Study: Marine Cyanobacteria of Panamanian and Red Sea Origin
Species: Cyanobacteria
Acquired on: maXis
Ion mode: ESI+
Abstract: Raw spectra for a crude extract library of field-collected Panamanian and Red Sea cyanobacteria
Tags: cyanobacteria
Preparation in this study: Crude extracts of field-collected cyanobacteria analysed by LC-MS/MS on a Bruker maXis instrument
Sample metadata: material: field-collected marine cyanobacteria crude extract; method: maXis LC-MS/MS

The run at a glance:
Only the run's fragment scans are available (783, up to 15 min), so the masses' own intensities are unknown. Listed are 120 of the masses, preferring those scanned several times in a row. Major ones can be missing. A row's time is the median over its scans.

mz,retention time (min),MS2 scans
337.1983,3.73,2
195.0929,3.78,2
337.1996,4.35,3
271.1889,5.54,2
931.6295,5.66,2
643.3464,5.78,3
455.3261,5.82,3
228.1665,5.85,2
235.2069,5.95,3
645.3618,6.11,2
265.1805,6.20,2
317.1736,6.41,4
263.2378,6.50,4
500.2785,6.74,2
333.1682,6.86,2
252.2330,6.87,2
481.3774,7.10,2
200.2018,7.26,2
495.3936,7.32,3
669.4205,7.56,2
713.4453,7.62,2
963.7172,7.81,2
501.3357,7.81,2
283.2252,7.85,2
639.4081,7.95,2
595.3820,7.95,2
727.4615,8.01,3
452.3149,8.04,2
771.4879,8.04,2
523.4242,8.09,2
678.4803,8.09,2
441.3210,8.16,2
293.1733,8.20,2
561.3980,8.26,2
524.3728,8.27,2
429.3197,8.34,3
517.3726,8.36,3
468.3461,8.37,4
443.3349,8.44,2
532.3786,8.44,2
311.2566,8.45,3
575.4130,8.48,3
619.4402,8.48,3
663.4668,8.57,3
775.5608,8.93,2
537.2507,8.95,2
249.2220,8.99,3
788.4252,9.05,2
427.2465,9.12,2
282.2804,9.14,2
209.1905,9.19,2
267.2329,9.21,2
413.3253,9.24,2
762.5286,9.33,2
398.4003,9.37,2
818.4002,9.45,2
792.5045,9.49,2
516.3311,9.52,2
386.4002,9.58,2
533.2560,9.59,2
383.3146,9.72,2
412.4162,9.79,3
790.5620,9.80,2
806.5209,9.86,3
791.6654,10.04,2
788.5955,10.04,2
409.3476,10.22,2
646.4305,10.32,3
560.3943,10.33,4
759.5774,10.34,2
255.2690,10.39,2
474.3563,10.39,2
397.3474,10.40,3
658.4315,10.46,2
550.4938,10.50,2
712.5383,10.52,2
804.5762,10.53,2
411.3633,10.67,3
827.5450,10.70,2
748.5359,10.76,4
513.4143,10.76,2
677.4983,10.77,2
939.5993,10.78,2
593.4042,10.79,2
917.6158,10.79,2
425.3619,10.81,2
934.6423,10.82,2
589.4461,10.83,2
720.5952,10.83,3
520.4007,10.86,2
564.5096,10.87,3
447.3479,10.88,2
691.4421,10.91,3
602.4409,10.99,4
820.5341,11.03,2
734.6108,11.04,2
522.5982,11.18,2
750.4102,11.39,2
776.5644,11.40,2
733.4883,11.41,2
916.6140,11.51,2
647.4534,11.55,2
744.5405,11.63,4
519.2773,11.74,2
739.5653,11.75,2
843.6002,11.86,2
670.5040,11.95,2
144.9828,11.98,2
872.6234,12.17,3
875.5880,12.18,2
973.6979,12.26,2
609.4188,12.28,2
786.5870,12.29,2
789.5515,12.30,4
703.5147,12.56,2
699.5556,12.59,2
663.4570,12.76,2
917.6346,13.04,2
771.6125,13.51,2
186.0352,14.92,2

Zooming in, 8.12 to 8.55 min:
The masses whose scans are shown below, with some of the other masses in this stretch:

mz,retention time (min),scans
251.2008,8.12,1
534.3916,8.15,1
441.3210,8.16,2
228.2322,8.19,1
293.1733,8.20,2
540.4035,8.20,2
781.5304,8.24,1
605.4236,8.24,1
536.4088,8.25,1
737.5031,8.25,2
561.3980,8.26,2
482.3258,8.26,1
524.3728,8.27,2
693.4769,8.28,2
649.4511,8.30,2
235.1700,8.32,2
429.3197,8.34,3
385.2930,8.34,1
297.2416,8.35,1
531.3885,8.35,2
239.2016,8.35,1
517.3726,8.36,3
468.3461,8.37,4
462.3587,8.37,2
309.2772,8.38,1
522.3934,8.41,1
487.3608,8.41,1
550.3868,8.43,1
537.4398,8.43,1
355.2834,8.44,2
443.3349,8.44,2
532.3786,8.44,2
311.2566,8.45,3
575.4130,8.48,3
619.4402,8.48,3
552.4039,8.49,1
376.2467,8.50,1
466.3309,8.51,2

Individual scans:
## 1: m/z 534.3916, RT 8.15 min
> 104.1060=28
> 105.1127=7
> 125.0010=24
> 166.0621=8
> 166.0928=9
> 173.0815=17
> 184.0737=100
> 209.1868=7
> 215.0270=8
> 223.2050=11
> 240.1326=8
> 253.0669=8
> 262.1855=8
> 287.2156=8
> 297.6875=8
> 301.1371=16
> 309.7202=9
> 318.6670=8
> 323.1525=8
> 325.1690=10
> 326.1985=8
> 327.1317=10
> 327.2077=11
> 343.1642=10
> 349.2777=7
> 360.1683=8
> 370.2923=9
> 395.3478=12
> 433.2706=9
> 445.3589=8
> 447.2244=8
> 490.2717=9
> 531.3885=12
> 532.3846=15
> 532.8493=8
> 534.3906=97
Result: The ion is C28H57NO6P+. (p = 0.93). Class: Glycerophospholipids.
Fragment ions: 104.1060 C5H14NO+ | 125.0010 C2H6O4P+ | 166.0621 C5H13NO3P+ | 223.2050 C15H27O+ | 433.2706 C22H42O6P+ | 534.3906 C28H57NO6P+ precursor

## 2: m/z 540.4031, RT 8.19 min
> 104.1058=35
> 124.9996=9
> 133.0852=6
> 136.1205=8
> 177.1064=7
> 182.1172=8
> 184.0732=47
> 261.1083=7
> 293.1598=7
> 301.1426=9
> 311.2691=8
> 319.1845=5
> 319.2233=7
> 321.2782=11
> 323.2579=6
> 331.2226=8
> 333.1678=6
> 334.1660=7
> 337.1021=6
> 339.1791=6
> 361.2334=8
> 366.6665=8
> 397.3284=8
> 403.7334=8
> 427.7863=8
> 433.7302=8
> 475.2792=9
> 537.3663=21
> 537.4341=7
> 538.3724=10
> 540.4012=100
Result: C27H59NO7P+; most likely C27H58NO7P as [M+H]+. No structure assigned.

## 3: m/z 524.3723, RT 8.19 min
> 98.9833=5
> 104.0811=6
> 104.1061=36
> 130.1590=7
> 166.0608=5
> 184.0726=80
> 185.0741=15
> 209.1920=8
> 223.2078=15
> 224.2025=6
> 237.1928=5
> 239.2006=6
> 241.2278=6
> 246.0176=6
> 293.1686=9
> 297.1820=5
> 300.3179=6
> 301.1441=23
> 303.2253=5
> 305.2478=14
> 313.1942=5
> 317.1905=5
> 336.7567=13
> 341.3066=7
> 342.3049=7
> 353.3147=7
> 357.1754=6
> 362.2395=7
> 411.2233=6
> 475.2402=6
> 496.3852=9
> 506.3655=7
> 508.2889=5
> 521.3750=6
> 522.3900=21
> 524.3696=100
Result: The ion is C26H55NO7P+. (p = 0.96). Class: Glycerophospholipids.
Fragment ions: 98.9833 H4O4P+ | 104.1061 C5H14NO+ | 130.1590 C8H20N+ | 209.1920 C14H25O+ | 223.2078 C15H27O+ | 224.2025 C14H26NO+ | 239.2006 C15H27O2+ | 297.1820 C13H30O5P+ | 301.1441 C11H26O7P+ | 341.3066 C21H41O3+ | 506.3655 C26H53NO6P+ | 524.3696 C26H55NO7P+ precursor

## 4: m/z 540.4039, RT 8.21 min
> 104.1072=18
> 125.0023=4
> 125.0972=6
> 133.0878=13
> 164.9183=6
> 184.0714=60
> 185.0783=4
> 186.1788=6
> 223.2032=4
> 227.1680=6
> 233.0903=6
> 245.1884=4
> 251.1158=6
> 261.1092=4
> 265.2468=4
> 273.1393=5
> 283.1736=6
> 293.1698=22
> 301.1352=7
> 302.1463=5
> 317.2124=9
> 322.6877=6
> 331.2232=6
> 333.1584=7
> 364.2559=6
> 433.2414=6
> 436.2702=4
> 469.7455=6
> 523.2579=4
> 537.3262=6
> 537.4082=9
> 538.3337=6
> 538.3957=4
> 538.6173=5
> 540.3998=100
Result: Ion formula probably C27H59NO7P+. This scan alone may not settle the call. (p = 0.82).
Fragment ions: 104.1072 C5H14NO+ | 125.0972 C8H13O+ | 223.2032 C15H27O+ | 245.1884 C17H25O+ | 540.3998 C27H59NO7P+ precursor

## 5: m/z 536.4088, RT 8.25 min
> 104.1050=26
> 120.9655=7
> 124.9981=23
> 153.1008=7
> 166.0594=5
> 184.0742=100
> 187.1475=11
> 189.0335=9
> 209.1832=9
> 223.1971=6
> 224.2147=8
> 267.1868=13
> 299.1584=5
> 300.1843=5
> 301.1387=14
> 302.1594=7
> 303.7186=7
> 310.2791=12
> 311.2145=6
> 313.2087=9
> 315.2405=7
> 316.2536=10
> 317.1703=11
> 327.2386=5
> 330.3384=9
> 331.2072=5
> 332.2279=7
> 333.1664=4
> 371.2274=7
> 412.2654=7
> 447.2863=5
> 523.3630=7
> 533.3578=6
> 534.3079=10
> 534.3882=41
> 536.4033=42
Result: C28H59NO6P+; most likely C28H58NO6P as [M+H]+. No structure assigned. (p = 0.75).
Fragment ions: 124.9981 C2H6O4P+ | 187.1475 C14H19+ | 299.1584 C12H28O6P+ | 330.3384 C20H44NO2+ | 536.4033 C28H59NO6P+ precursor

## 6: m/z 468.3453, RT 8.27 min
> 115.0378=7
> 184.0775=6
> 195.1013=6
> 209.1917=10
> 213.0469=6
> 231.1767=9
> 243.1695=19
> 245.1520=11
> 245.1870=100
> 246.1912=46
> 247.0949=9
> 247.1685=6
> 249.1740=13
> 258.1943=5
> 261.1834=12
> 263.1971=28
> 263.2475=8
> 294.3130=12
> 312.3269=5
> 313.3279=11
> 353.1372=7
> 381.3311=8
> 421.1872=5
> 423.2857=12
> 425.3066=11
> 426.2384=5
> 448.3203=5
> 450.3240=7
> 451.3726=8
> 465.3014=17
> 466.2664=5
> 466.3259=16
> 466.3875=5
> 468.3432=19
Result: The ion is C23H51NO6P+. This scan alone may not settle the call. Some main peaks are unassigned, so the spectrum may be mixed.

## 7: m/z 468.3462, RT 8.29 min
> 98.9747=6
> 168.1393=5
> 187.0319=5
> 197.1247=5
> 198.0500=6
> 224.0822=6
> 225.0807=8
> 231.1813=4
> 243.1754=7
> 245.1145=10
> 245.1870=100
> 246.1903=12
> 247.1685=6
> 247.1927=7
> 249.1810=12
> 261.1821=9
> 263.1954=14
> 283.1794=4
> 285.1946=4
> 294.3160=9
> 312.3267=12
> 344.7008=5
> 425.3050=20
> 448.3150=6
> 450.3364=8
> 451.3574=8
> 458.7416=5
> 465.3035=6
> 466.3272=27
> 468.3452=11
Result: The ion is C23H51NO6P+. This scan alone may not settle the call. Some main peaks are unassigned, so the spectrum may be mixed.

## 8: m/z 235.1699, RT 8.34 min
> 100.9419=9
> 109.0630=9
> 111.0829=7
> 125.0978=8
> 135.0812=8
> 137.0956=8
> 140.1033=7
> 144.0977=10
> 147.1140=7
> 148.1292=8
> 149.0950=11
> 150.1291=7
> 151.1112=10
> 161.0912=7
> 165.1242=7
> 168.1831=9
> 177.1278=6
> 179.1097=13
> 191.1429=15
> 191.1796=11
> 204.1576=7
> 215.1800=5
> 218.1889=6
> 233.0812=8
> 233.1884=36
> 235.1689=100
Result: Ion formula probably C15H23O2+.

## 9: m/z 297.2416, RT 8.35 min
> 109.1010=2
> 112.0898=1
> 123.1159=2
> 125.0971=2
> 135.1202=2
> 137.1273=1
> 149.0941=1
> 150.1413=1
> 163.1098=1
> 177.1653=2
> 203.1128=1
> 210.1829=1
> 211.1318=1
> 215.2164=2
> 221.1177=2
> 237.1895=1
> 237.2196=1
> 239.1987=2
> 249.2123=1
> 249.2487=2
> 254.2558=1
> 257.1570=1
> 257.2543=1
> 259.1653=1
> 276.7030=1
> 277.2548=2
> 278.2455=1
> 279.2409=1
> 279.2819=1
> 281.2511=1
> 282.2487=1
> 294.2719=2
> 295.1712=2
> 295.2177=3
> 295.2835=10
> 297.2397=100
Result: Ion formula probably C18H33O3+. This scan alone may not settle the call.

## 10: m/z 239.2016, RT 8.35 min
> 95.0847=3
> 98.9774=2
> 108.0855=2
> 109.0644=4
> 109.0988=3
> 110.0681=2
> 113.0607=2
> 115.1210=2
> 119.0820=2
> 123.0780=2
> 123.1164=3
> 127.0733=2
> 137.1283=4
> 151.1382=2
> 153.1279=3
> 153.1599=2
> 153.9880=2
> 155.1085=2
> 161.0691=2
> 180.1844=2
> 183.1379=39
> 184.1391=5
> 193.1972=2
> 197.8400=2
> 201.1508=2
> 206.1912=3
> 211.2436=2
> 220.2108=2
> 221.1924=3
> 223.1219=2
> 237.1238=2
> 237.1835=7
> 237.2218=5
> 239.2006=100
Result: C15H27O2+; most likely C15H26O2 as [M+H]+. No structure assigned. (p = 0.88).
Structure candidates for C15H26O2 [M+H]+, most likely first: 2-hexyl-4-pentyl-2H-furan-5-one, CCCCCCC1C=C(CCCCC)C(=O)O1, p=11% | 4-hexyl-2-pentyl-2H-furan-5-one, CCCCCCC1=CC(CCCCC)OC1=O, p=4% | not listed, p=85%
Fragment ions: 95.0847 C7H11+ | 109.0644 C7H9O+ | 113.0607 C6H9O2+ | 123.1164 C9H15+ | 153.1279 C10H17O+ | 155.1085 C9H15O2+ | 183.1379 C11H19O2+ | 193.1972 C14H25+ | 221.1924 C15H25O+ | 239.2006 C15H27O2+ precursor

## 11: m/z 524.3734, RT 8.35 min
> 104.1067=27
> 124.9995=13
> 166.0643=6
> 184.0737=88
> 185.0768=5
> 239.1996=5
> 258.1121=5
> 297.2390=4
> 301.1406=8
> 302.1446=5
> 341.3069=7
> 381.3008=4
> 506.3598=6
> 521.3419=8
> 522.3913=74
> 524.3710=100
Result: The ion is C26H55NO7P+. (p = 0.98). Class: Glycerophospholipids.
Fragment ions: 104.1067 C5H14NO+ | 124.9995 C2H6O4P+ | 239.1996 C15H27O2+ | 301.1406 C11H26O7P+ | 341.3069 C21H41O3+ | 381.3008 C23H41O4+ | 506.3598 C26H53NO6P+ | 524.3710 C26H55NO7P+ precursor

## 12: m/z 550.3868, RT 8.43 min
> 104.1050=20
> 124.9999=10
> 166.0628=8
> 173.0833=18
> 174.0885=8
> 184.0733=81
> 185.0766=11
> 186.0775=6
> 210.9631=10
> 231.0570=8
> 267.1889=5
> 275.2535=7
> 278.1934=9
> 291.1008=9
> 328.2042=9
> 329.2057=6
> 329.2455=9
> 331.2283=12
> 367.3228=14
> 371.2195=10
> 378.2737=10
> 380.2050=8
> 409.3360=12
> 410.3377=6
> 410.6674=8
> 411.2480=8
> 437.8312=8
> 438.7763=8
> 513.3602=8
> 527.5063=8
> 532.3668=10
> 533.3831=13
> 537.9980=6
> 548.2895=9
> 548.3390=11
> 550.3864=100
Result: Probably LPC 20:1, C28H56NO7P, as [M+H]+. (p = 0.82).
Fragment ions: 124.9999 C2H6O4P+ | 166.0628 C5H13NO3P+ | 329.2057 C14H34O6P+ | 367.3228 C23H43O3+ | 371.2195 C16H36O7P+ | 378.2737 C19H41NO4P+ | 409.3360 C25H45O4+ | 411.2480 C19H40O7P+ | 550.3864 C28H57NO7P+ precursor

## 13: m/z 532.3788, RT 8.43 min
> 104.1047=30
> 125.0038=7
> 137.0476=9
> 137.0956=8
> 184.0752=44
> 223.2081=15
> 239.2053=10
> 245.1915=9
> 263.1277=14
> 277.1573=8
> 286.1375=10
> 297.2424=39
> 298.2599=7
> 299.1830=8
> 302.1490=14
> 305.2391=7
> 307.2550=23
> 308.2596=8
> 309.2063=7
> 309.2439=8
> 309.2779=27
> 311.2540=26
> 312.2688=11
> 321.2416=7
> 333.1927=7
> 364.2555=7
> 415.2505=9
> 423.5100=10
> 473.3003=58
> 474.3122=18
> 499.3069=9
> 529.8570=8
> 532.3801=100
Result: Ion formula probably C28H55NO6P+. Another ion of the same compound would help confirm this. (p = 0.79).
Fragment ions: 137.0956 C9H13O+ | 223.2081 C15H27O+ | 245.1915 C17H25O+ | 297.2424 C18H33O3+ | 302.1490 C14H25NO4P+ | 309.2439 C19H33O3+ | 309.2779 C20H37O2+ | 321.2416 C20H33O3+ | 473.3003 C25H46O6P+ | 532.3801 C28H55NO6P+ precursor

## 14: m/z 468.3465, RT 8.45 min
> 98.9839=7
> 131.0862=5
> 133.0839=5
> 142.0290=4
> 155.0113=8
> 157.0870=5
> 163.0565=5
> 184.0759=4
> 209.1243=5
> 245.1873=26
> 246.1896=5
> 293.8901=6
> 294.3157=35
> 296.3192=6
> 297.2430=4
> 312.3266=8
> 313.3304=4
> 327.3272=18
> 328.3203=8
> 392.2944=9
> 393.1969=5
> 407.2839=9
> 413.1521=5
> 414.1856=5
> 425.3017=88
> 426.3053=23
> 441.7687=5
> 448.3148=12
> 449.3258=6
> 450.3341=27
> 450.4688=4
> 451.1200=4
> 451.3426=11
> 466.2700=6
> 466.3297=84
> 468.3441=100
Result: Probably LPE O-18:0, C23H50NO6P, as [M+H]+. (p = 0.72).
Fragment ions: 98.9839 H4O4P+ | 131.0862 C10H11+ | 157.0870 C8H13O3+ | 245.1873 C17H25O+ | 294.3157 C20H40N+ | 312.3266 C20H42NO+ | 327.3272 C21H43O2+ | 328.3203 C20H42NO2+ | 392.2944 C20H43NO4P+ | 425.3017 C21H46O6P+ | 450.3341 C23H49NO5P+ | 468.3441 C23H51NO6P+ precursor

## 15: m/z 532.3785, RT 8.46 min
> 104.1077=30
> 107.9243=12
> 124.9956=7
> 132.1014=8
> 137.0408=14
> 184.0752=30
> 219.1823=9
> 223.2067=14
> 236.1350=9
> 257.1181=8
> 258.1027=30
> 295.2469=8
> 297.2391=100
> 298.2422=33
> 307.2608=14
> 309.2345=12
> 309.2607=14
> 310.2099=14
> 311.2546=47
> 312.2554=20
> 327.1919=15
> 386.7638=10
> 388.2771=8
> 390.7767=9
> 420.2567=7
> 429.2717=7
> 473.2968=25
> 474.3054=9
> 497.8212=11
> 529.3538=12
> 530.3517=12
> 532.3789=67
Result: Ion formula probably C28H55NO6P+. Another ion of the same compound would help confirm this. (p = 0.89).
Fragment ions: 104.1077 C5H14NO+ | 132.1014 C6H14NO2+ | 223.2067 C15H27O+ | 257.1181 C16H17O3+ | 297.2391 C18H33O3+ | 307.2608 C20H35O2+ | 311.2546 C19H35O3+ | 327.1919 C14H32O6P+ | 429.2717 C23H42O5P+ | 532.3789 C28H55NO6P+ precursor

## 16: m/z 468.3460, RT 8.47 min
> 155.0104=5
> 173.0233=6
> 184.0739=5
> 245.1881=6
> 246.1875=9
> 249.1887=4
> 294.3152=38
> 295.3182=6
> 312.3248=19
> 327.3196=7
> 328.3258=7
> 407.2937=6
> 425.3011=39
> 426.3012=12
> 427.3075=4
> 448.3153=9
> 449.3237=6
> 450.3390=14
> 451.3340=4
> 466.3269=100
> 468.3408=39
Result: The ion is C23H51NO6P+. (p = 1.00). Class: Glycerophospholipids.
Fragment ions: 155.0104 C3H8O5P+ | 245.1881 C17H25O+ | 246.1875 C16H24NO+ | 294.3152 C20H40N+ | 312.3248 C20H42NO+ | 407.2937 C21H44O5P+ | 425.3011 C21H46O6P+ | 426.3012 C20H45NO6P+ | 450.3390 C23H49NO5P+ | 468.3408 C23H51NO6P+ precursor

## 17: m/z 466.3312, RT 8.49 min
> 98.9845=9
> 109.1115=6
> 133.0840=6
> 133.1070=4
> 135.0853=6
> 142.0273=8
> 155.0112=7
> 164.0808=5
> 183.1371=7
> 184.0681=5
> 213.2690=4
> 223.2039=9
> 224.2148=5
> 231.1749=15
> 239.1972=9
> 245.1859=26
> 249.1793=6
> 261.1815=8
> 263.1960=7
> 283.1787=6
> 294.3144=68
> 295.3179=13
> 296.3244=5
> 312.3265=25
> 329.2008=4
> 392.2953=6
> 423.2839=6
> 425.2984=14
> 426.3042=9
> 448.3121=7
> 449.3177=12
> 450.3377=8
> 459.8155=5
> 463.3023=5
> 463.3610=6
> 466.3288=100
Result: Ion formula probably C23H49NO6P+. (p = 0.82). Class: Glycerophospholipids.
Fragment ions: 98.9845 H4O4P+ | 183.1371 C11H19O2+ | 223.2039 C15H27O+ | 231.1749 C16H23O+ | 294.3144 C20H40N+ | 312.3265 C20H42NO+ | 392.2953 C20H43NO4P+ | 423.2839 C21H44O6P+ | 425.2984 C21H46O6P+ | 466.3288 C23H49NO6P+ precursor

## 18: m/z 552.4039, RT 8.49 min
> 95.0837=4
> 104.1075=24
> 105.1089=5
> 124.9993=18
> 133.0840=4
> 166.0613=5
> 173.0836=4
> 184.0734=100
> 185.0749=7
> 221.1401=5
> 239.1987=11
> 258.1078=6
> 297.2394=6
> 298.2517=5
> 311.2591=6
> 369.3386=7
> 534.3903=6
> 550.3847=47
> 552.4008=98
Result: C28H59NO7P+; most likely C28H58NO7P as [M+H]+. No structure assigned. (p = 0.94). Class: Glycerophospholipids.
Fragment ions: 95.0837 C7H11+ | 104.1075 C5H14NO+ | 124.9993 C2H6O4P+ | 166.0613 C5H13NO3P+ | 239.1987 C15H27O2+ | 258.1078 C8H21NO6P+ | 297.2394 C18H33O3+ | 298.2517 C21H32N+ | 311.2591 C19H35O3+ | 369.3386 C23H45O3+ | 534.3903 C28H57NO6P+ | 552.4008 C28H59NO7P+ precursor

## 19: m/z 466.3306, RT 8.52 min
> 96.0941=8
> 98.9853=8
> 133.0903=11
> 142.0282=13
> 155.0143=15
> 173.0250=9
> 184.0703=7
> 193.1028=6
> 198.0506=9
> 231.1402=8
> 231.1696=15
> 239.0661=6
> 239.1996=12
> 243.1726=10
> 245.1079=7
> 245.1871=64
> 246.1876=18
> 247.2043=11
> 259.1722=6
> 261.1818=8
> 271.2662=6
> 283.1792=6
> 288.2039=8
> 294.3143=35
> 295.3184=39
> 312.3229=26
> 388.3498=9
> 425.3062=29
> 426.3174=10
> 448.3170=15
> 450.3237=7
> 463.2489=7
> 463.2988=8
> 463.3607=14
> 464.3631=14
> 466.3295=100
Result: Ion formula probably C23H49NO6P+. This scan alone may not settle the call.

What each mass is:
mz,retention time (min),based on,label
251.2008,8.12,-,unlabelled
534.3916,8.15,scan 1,C28H57NO6P+
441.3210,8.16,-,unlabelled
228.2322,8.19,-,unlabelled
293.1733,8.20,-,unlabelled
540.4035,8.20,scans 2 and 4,probably C27H58NO7P [M+H]+
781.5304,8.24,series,"probably a PEG-type polymer or detergent, in a series 44.026 Da apart in neutral mass"
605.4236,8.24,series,"probably a PEG-type polymer or detergent, in a series 44.026 Da apart in neutral mass"
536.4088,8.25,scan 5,probably C28H58NO6P [M+H]+
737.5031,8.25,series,"probably a PEG-type polymer or detergent, in a series 44.026 Da apart in neutral mass"
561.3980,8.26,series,"probably a PEG-type polymer or detergent, in a series 44.026 Da apart in neutral mass"
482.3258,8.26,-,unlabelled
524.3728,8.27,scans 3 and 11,C26H55NO7P+
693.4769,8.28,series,"probably a PEG-type polymer or detergent, in a series 44.026 Da apart in neutral mass"
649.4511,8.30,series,"probably a PEG-type polymer or detergent, in a series 44.026 Da apart in neutral mass"
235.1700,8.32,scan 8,tentatively C15H23O2+
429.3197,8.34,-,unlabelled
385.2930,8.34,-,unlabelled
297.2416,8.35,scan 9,tentatively C18H33O3+
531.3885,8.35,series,"probably a PEG-type polymer or detergent, in a series 44.026 Da apart in neutral mass"
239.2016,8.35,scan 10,probably C15H26O2 [M+H]+
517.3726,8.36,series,"probably a PEG-type polymer or detergent, in a series 44.026 Da apart in neutral mass"
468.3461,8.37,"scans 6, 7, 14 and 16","likely LPE O-18:0, C23H50NO6P [M+H]+"
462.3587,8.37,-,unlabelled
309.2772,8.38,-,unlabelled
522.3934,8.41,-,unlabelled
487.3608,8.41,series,"probably a PEG-type polymer or detergent, in a series 44.026 Da apart in neutral mass"
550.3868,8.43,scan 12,"likely LPC 20:1, C28H56NO7P [M+H]+"
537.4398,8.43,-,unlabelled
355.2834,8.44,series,"probably a PEG-type polymer or detergent, in a series 44.026 Da apart in neutral mass"
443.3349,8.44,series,"probably a PEG-type polymer or detergent, in a series 44.026 Da apart in neutral mass"
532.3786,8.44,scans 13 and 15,tentatively C28H55NO6P+
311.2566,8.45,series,"probably a PEG-type polymer or detergent, in a series 44.026 Da apart in neutral mass"
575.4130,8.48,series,"probably a PEG-type polymer or detergent, in a series 44.026 Da apart in neutral mass"
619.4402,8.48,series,"probably a PEG-type polymer or detergent, in a series 44.026 Da apart in neutral mass"
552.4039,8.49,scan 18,probably C28H58NO7P [M+H]+
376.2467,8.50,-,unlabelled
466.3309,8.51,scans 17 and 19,tentatively C23H49NO6P+